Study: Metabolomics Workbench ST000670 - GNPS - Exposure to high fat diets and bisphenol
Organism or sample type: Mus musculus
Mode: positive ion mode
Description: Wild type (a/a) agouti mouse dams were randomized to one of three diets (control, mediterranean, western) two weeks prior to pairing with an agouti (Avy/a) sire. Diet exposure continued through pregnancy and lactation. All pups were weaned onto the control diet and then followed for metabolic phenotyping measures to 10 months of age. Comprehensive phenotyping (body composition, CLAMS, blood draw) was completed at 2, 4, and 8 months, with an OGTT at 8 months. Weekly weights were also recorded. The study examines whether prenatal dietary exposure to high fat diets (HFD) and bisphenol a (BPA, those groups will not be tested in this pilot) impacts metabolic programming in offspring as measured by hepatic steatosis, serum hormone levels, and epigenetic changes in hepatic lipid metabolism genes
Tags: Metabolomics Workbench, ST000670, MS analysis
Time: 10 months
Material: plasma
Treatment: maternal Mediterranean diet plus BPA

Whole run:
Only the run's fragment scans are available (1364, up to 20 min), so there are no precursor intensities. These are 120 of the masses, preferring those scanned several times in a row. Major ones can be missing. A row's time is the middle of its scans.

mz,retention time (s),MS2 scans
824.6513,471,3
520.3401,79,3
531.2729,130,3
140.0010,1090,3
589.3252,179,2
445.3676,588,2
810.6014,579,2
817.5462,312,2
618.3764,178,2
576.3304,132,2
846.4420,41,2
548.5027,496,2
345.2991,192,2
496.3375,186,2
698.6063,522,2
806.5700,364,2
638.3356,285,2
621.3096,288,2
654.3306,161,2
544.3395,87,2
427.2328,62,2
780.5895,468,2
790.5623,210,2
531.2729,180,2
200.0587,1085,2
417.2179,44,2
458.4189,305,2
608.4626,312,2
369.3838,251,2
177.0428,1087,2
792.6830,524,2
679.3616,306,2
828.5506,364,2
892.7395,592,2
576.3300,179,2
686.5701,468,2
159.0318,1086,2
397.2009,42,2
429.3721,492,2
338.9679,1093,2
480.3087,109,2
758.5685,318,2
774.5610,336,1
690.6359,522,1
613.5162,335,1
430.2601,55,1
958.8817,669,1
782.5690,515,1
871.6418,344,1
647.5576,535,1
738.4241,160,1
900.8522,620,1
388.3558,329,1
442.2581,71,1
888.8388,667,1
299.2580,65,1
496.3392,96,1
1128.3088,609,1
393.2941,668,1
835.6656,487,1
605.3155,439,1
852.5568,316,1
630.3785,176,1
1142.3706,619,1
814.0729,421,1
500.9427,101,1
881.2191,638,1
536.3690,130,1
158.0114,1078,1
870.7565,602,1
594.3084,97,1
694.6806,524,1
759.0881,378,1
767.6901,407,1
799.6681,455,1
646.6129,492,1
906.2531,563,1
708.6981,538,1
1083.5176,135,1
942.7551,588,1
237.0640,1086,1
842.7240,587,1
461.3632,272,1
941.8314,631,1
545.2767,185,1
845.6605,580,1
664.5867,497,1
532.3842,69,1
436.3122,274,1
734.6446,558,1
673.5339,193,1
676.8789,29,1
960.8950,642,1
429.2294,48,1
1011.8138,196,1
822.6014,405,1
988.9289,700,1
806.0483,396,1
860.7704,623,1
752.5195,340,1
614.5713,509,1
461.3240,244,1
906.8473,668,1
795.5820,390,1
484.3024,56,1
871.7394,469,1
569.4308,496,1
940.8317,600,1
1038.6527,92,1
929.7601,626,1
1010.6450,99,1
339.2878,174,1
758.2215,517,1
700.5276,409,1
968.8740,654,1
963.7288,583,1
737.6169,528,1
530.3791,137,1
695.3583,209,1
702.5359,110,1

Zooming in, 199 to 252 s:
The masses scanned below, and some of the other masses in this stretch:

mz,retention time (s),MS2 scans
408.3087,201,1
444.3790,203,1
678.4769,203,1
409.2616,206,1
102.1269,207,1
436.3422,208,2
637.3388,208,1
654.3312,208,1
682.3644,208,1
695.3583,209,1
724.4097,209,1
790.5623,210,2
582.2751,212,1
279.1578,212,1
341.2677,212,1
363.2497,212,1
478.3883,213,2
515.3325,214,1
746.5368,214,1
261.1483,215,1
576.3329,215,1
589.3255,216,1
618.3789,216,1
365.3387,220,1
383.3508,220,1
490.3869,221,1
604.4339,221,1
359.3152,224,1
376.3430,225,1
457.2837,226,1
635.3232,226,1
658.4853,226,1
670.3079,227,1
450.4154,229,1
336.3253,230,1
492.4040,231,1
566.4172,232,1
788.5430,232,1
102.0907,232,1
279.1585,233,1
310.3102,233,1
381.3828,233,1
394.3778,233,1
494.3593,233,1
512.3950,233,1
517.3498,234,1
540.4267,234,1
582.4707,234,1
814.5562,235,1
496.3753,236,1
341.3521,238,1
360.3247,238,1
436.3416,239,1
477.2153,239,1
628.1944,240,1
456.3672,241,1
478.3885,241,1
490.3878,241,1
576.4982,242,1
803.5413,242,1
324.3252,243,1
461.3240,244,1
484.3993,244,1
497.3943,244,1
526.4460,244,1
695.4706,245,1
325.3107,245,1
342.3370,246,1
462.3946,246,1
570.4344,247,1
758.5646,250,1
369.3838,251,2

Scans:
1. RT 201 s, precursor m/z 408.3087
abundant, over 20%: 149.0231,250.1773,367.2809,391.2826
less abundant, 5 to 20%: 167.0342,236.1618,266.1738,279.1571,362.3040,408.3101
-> Likely formula C24H38O4 ([M+NH4]+, ion C24H42NO4+). (p = 0.80). Likely class: Benzene and substituted derivatives. A better scan would help confirm this.
Peak assignments: 408.3101 = precursor | 391.2826 = C24H39O4+ (loss of NH3) | 362.3040 = C23H40NO2+ (loss of CH2O2) | 279.1571 = C16H23O4+ | 266.1738 = C15H24NO3+ | 167.0342 = C8H7O4+ | 149.0231 = C8H5O3+

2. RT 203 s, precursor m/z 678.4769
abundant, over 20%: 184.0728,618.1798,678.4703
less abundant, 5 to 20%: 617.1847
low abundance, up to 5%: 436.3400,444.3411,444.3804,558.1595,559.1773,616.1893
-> Tentative composition C35H69NO9P+.

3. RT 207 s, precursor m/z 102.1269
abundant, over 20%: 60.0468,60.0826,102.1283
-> Tentative composition C6H16N+. Much of the strong signal is not assigned to this ion.

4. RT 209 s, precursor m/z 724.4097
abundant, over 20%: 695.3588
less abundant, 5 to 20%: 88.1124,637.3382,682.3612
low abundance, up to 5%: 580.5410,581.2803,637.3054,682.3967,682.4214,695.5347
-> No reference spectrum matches. No confident formula. Mass differences fit C3H6 to 682.3612. Fragments with one fitting formula: 88.1124 C5H14N+.

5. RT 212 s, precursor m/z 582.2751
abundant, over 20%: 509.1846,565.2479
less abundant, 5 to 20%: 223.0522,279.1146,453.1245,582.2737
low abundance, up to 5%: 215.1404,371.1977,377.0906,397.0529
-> Tentative composition C29H46NO7P2+. (p = 0.59).
Peak assignments: 582.2737 = precursor | 565.2479 = C29H43O7P2+ (loss of NH3) | 509.1846 = C25H35O7P2+ (loss of C4H11N) | 453.1245 = C21H27O7P2+ | 223.0522 = C11H12O3P+

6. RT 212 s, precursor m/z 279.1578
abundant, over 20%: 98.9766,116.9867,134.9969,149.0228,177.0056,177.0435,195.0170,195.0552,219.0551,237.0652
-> Composition C16H23O4+; not identified further. A better scan would help confirm this. Much of the strong signal is not assigned to this ion.

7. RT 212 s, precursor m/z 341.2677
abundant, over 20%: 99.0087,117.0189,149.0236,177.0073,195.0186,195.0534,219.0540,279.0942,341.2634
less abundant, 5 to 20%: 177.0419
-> Likely formula C20H36O4 ([M+H]+, ion C20H37O4+).

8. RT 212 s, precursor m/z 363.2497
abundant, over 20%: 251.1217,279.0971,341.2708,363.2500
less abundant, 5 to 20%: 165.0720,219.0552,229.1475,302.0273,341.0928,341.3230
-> Elutes with scan 7, and together they fit one molecule, C20H36O4, as [M+H]+ there and [M+Na]+ here. That would make the ion C20H36NaO4+.

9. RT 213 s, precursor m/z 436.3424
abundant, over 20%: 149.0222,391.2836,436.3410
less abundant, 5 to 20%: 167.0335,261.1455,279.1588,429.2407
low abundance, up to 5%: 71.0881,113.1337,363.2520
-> Likely formula C26H42O4 ([M+NH4]+, ion C26H46NO4+). (p = 0.94). Likely class: Benzene and substituted derivatives.
Peak assignments: 436.3410 = precursor | 391.2836 = C24H39O4+ (loss of C2H7N) | 279.1588 = C16H23O4+ | 167.0335 = C8H7O4+ | 149.0222 = C8H5O3+

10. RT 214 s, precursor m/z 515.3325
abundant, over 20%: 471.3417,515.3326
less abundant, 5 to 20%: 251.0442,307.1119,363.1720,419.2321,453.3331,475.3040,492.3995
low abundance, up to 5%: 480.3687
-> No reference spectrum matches. Candidate ion formulas, none certain: C26H47N2O8+ 0.19. Mass differences fit CO2 to 471.3417.

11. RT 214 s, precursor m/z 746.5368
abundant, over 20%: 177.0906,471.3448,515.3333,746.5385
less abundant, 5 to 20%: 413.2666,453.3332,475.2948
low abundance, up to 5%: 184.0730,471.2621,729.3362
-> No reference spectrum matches. Candidate ion formulas, none certain: C40H77NO9P+ 0.17; C47H72NO6+ 0.10.

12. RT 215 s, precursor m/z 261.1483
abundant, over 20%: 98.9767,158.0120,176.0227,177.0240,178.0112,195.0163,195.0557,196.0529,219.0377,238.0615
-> Tentative composition C16H21O3+. This ion alone may not settle the call. Much of the strong signal is not assigned to this ion.

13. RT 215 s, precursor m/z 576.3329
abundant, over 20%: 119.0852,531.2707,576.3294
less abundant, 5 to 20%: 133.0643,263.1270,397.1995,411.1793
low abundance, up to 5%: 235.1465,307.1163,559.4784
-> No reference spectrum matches. Candidate ion formulas, none certain: C35H46NO6+ 0.17.

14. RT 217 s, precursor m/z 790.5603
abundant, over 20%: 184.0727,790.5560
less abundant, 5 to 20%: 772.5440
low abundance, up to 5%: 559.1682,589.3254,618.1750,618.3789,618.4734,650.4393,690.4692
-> Tentative composition C42H81NO10P+. (p = 0.90). Likely class: Glycerophospholipids.
Peak assignments: 790.5560 = precursor | 772.5440 = C42H79NO9P+ (loss of H2O) | 690.4692 = C36H69NO9P+ | 650.4393 = C33H65NO9P+ | 618.3789 = C31H57NO9P+ | 184.0727 = C5H15NO4P+

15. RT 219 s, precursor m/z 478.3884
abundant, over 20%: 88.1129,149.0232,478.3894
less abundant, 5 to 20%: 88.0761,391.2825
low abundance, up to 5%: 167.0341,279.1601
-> Tentative composition C29H52NO4+. (p = 0.83).
Peak assignments: 478.3894 = precursor | 391.2825 = C24H39O4+ (loss of C5H13N) | 167.0341 = C8H7O4+ | 149.0232 = C8H5O3+ | 88.1129 = C5H14N+ | 88.0761 = C4H10NO+

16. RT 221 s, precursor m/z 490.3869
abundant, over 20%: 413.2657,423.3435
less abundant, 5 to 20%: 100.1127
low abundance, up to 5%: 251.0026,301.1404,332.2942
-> Tentative composition C30H52NO4+. (p = 0.73).
Peak assignments: 423.3435 = C26H47O4+ (loss of C4H5N) | 100.1127 = C6H14N+

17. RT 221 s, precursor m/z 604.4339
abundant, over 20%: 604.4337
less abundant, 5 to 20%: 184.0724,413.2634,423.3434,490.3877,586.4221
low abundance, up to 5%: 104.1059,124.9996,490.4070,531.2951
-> lysophosphatidylcholine; LPC 24:2; C32H62NO7P; [M+H]+.
Peak assignments: 604.4337 = precursor | 586.4221 = C32H61NO6P+ (loss of H2O) | 490.3877 = C30H52NO4+ | 423.3434 = C26H47O4+ | 413.2634 = C19H42O7P+ | 184.0724 = C5H15NO4P+ | 124.9996 = C2H6O4P+ | 104.1059 = C5H14NO+

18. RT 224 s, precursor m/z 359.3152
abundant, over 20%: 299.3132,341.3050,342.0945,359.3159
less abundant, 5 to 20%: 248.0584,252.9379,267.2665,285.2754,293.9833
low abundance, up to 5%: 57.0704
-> A weak lead: MG 18:0, C21H42O4, [M+H]+. (p = 0.66).
Peak assignments: 359.3159 = precursor | 341.3050 = C21H41O3+ (loss of H2O) | 267.2665 = C18H35O+ (loss of C3H8O3) | 57.0704 = C4H9+

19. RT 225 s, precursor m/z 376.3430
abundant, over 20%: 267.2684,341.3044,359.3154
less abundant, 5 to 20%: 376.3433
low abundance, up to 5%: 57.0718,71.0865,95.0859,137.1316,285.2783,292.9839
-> Elutes with scan 18, and the two masses fit one molecule, C21H42O4, as [M+H]+ there and [M+NH4]+ here. That would make the ion C21H46NO4+.
Peak assignments: 376.3433 = precursor | 359.3154 = C21H43O4+ (loss of NH3) | 341.3044 = C21H41O3+ (loss of H2O + NH3) | 267.2684 = C18H35O+

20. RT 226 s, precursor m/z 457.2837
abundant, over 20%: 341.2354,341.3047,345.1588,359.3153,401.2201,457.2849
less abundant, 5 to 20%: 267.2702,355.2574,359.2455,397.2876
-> Tentative composition C28H42O3P+. Possibly formed in the source.

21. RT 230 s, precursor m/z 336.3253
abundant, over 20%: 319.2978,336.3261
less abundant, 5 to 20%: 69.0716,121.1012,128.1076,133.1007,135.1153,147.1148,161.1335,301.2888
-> A weak lead: FA 22:2 amide, C22H41NO, [M+H]+. A better scan would help confirm this. (p = 0.84).
Peak assignments: 336.3261 = precursor | 319.2978 = C22H39O+ (loss of NH3) | 301.2888 = C22H37+ (loss of H2O + NH3) | 161.1335 = C12H17+ | 133.1007 = C10H13+ | 128.1076 = C7H14NO+ | 121.1012 = C9H13+

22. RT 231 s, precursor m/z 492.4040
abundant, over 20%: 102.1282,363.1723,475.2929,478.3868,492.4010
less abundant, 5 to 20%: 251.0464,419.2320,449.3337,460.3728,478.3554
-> Tentative composition C30H54NO4+. A better scan would help confirm this. (p = 0.77).
Peak assignments: 492.4010 = precursor | 478.3868 = C29H52NO4+ (loss of CH2) | 102.1282 = C6H16N+

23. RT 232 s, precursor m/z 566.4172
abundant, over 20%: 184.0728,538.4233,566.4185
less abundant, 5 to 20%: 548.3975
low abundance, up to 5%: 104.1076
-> Likely the lipid LPC 21:0 (C29H60NO7P, [M+H]+). (p = 0.71).
Peak assignments: 566.4185 = precursor | 538.4233 = C28H61NO6P+ (loss of CO) | 184.0728 = C5H15NO4P+

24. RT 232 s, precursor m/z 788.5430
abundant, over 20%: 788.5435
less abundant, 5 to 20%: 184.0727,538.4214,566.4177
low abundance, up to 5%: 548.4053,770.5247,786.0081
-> Tentative composition C42H79NO10P+. (p = 0.69). Likely class: Glycerophospholipids.
Peak assignments: 788.5435 = precursor | 566.4177 = C29H61NO7P+ | 548.4053 = C29H59NO6P+ | 538.4214 = C28H61NO6P+ | 184.0727 = C5H15NO4P+

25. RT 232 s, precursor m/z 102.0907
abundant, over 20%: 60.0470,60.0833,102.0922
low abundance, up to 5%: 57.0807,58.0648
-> Tentative composition C5H12NO+.

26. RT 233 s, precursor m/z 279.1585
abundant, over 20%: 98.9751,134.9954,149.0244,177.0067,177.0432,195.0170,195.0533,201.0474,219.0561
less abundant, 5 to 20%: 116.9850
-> Likely formula C16H22O4 ([M+H]+, ion C16H23O4+). Much of the strong signal is not assigned to this ion.

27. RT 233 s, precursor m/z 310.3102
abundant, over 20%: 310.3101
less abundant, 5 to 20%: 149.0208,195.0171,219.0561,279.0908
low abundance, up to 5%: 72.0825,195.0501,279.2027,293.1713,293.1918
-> Tentative composition C20H40NO+.

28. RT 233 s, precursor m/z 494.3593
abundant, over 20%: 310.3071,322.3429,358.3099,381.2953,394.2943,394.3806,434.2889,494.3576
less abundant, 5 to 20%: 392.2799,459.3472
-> Composition C25H53NO6P+; not identified further. A better scan would help confirm this.

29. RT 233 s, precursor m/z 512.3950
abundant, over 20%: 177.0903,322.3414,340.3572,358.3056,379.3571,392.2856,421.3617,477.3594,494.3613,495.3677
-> Tentative composition C29H54NO6+. (p = 0.81).
Peak assignments: 495.3677 = C29H51O6+ (loss of NH3) | 477.3594 = C29H49O5+ (loss of H2O + NH3) | 379.3571 = C25H47O2+ | 340.3572 = C22H46NO+ | 177.0903 = C11H13O2+

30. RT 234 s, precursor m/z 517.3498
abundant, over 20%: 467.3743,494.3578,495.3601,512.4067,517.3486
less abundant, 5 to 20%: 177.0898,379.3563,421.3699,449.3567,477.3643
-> Tentative composition C29H50NaO6+. This ion alone may not settle the call.

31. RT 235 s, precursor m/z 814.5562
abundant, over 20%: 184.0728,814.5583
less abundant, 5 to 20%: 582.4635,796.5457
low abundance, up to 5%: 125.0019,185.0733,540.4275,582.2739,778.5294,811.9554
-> Tentative composition C44H81NO10P+. (p = 0.83). Likely class: Glycerophospholipids.
Peak assignments: 814.5583 = precursor | 796.5457 = C44H79NO9P+ (loss of H2O) | 582.4635 = C34H65NO4P+ | 540.4275 = C31H58NO6+ | 184.0728 = C5H15NO4P+

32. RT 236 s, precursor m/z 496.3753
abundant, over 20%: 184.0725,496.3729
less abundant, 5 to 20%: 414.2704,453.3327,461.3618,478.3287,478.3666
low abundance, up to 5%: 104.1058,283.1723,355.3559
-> Composition C25H55NO6P+; not identified further. (p = 0.92). Likely class: Glycerophospholipids.
Peak assignments: 496.3729 = precursor | 478.3666 = C25H53NO5P+ (loss of H2O) | 453.3327 = C23H50O6P+ (loss of C2H5N) | 355.3559 = C23H47O2+ | 184.0725 = C5H15NO4P+ | 104.1058 = C5H14NO+

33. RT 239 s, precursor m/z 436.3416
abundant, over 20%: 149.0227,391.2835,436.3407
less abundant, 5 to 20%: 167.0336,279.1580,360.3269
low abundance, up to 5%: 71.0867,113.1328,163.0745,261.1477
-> Likely formula C26H42O4 ([M+NH4]+, ion C26H46NO4+). (p = 0.94).
Peak assignments: 436.3407 = precursor | 391.2835 = C24H39O4+ (loss of C2H7N) | 360.3269 = C24H42NO+ (loss of C2H4O3) | 279.1580 = C16H23O4+ | 167.0336 = C8H7O4+ | 149.0227 = C8H5O3+

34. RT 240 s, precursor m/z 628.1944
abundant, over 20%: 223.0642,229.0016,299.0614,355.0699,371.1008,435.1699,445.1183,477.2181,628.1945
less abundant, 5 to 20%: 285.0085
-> Likely siloxane background ion. (p = 0.95)

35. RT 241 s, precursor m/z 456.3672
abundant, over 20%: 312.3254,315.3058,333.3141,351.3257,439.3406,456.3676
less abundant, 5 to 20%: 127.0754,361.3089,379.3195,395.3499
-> Composition C26H50NO5+; not identified further. (p = 0.99).
Peak assignments: 456.3676 = precursor | 439.3406 = C26H47O5+ (loss of NH3) | 395.3499 = C25H47O3+ (loss of CH3NO2) | 379.3195 = C24H43O3+ (loss of C2H7NO2) | 361.3089 = C24H41O2+ | 351.3257 = C23H43O2+ | 333.3141 = C23H41O+ | 315.3058 = C23H39+ | 312.3254 = C20H42NO+ | 127.0754 = C7H11O2+

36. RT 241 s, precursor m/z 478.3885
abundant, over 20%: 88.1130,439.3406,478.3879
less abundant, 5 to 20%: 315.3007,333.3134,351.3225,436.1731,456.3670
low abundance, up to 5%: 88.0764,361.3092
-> Tentative composition C29H52NO4+. A better scan would help confirm this. (p = 0.81).
Peak assignments: 478.3879 = precursor | 361.3092 = C24H41O2+ | 333.3134 = C23H41O+ | 88.1130 = C5H14N+ | 88.0764 = C4H10NO+

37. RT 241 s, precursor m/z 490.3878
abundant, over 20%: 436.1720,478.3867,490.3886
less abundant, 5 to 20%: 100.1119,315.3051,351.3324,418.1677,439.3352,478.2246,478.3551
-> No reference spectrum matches. Candidate ion formulas, none certain: C30H52NO4+ 0.37. Fragments with one fitting formula: 100.1119 C6H14N+.

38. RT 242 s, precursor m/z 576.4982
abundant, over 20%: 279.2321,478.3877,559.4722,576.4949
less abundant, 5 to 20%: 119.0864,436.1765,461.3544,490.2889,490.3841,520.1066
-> Tentative composition C36H66NO4+. (p = 0.69).
Peak assignments: 576.4949 = precursor | 559.4722 = C36H63O4+ (loss of NH3) | 478.3877 = C29H52NO4+ (loss of C7H14) | 279.2321 = C18H31O2+ | 119.0864 = C9H11+

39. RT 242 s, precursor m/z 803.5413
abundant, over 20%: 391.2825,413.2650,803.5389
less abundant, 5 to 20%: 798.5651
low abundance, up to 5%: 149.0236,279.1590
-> Tentative composition C48H76NaO8+. (p = 0.87).
Peak assignments: 803.5389 = precursor | 413.2650 = C24H38NaO4+

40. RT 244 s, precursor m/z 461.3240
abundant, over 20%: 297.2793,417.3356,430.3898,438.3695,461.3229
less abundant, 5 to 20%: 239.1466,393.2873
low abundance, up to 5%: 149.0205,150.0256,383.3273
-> Tentative composition C26H46NaO5+. This ion alone may not settle the call.

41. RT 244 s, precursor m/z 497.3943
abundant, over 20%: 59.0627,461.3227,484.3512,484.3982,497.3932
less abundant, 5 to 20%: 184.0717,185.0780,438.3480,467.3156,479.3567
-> Tentative composition C28H53N2O5+. This ion alone may not settle the call. Much of the strong signal is not assigned to this ion.

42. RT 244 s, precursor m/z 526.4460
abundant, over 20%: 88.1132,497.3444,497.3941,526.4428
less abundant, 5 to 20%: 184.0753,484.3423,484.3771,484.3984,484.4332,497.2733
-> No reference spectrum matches. No confident formula. Mass differences fit C3H6 to 484.3984. Fragments with one fitting formula: 88.1132 C5H14N+.

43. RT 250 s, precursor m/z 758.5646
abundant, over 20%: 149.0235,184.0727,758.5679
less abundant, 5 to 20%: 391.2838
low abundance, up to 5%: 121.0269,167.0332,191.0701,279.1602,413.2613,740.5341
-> [M+H]+ of PC 34:2, C42H80NO8P. (p = 0.93).
Peak assignments: 758.5679 = precursor | 391.2838 = C24H39O4+ | 279.1602 = C16H23O4+ | 184.0727 = C5H15NO4P+ | 167.0332 = C8H7O4+ | 149.0235 = C8H5O3+

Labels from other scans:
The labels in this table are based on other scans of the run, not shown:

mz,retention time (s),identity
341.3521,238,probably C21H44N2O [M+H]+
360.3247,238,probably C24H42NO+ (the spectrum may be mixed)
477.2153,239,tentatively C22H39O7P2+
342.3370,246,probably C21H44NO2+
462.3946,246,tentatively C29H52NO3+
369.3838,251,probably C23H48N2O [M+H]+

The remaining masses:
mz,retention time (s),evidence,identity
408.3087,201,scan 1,probably C24H38O4 [M+NH4]+
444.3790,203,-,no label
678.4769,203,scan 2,tentatively C35H69NO9P+
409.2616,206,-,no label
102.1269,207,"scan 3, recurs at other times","tentatively C6H16N+ (the spectrum may be mixed) (perhaps background, or a peak's tail)"
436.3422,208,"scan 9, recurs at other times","probably C26H42O4 [M+NH4]+ (perhaps background, or a peak's tail)"
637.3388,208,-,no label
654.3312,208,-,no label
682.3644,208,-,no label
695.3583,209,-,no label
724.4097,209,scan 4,no label
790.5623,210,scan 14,tentatively C42H81NO10P+
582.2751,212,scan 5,tentatively C29H46NO7P2+
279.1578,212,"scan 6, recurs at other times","probably C16H23O4+ (the spectrum may be mixed) (perhaps background, or a peak's tail)"
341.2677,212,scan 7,probably C20H36O4 [M+H]+
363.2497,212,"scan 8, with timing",probably [M+Na]+ of the molecule that gives 341.2677 (C20H36O4)
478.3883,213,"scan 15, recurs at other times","tentatively C29H52NO4+ (perhaps background, or a peak's tail)"
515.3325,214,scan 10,no label
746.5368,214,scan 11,no label
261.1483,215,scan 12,tentatively C16H21O3+ (the spectrum may be mixed)
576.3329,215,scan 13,no label
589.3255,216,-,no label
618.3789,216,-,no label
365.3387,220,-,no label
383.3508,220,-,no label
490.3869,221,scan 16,tentatively C30H52NO4+
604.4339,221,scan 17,"LPC 24:2, C32H62NO7P [M+H]+"
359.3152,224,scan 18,"tentatively MG 18:0, C21H42O4 [M+H]+"
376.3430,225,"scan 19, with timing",probably [M+NH4]+ of the molecule that gives 359.3152 (tentatively MG 18:0)
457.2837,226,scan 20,tentatively C28H42O3P+
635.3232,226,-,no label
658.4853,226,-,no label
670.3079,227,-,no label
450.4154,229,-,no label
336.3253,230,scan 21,"tentatively FA 22:2 amide, C22H41NO [M+H]+, usually a lab contaminant"
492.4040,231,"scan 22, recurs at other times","tentatively C30H54NO4+ (perhaps background, or a peak's tail)"
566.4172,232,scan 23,"likely LPC 21:0, C29H60NO7P [M+H]+"
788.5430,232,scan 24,tentatively C42H79NO10P+
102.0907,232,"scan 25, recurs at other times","tentatively C5H12NO+ (perhaps background, or a peak's tail)"
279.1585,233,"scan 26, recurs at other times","probably C16H22O4 [M+H]+ (the spectrum may be mixed) (perhaps background, or a peak's tail)"
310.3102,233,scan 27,tentatively C20H40NO+
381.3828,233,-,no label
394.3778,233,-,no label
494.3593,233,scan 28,probably C25H53NO6P+
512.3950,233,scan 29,tentatively C29H54NO6+
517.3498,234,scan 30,tentatively C29H50NaO6+
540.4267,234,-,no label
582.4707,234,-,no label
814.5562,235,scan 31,tentatively C44H81NO10P+
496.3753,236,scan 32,C25H55NO6P+
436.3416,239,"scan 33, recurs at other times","probably C26H42O4 [M+NH4]+ (perhaps background, or a peak's tail)"
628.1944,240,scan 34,probably a siloxane background ion
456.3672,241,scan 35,C26H50NO5+
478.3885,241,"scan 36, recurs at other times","tentatively C29H52NO4+ (perhaps background, or a peak's tail)"
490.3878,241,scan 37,no label
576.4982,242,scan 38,tentatively C36H66NO4+
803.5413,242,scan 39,tentatively C48H76NaO8+
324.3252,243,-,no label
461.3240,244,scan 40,tentatively C26H46NaO5+
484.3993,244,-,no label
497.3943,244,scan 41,tentatively C28H53N2O5+ (the spectrum may be mixed)
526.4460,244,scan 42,no label
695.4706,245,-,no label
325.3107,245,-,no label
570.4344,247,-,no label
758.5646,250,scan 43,"PC 34:2, C42H80NO8P [M+H]+"

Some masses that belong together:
- At 212 s, 2 masses probably come from one molecule, C20H36O4: 341.2677 [M+H]+ and 363.2497 [M+Na]+.
- At 224 s, 2 masses probably come from one molecule, tentatively MG 18:0 (C21H42O4): 359.3152 [M+H]+ and 376.3430 [M+NH4]+.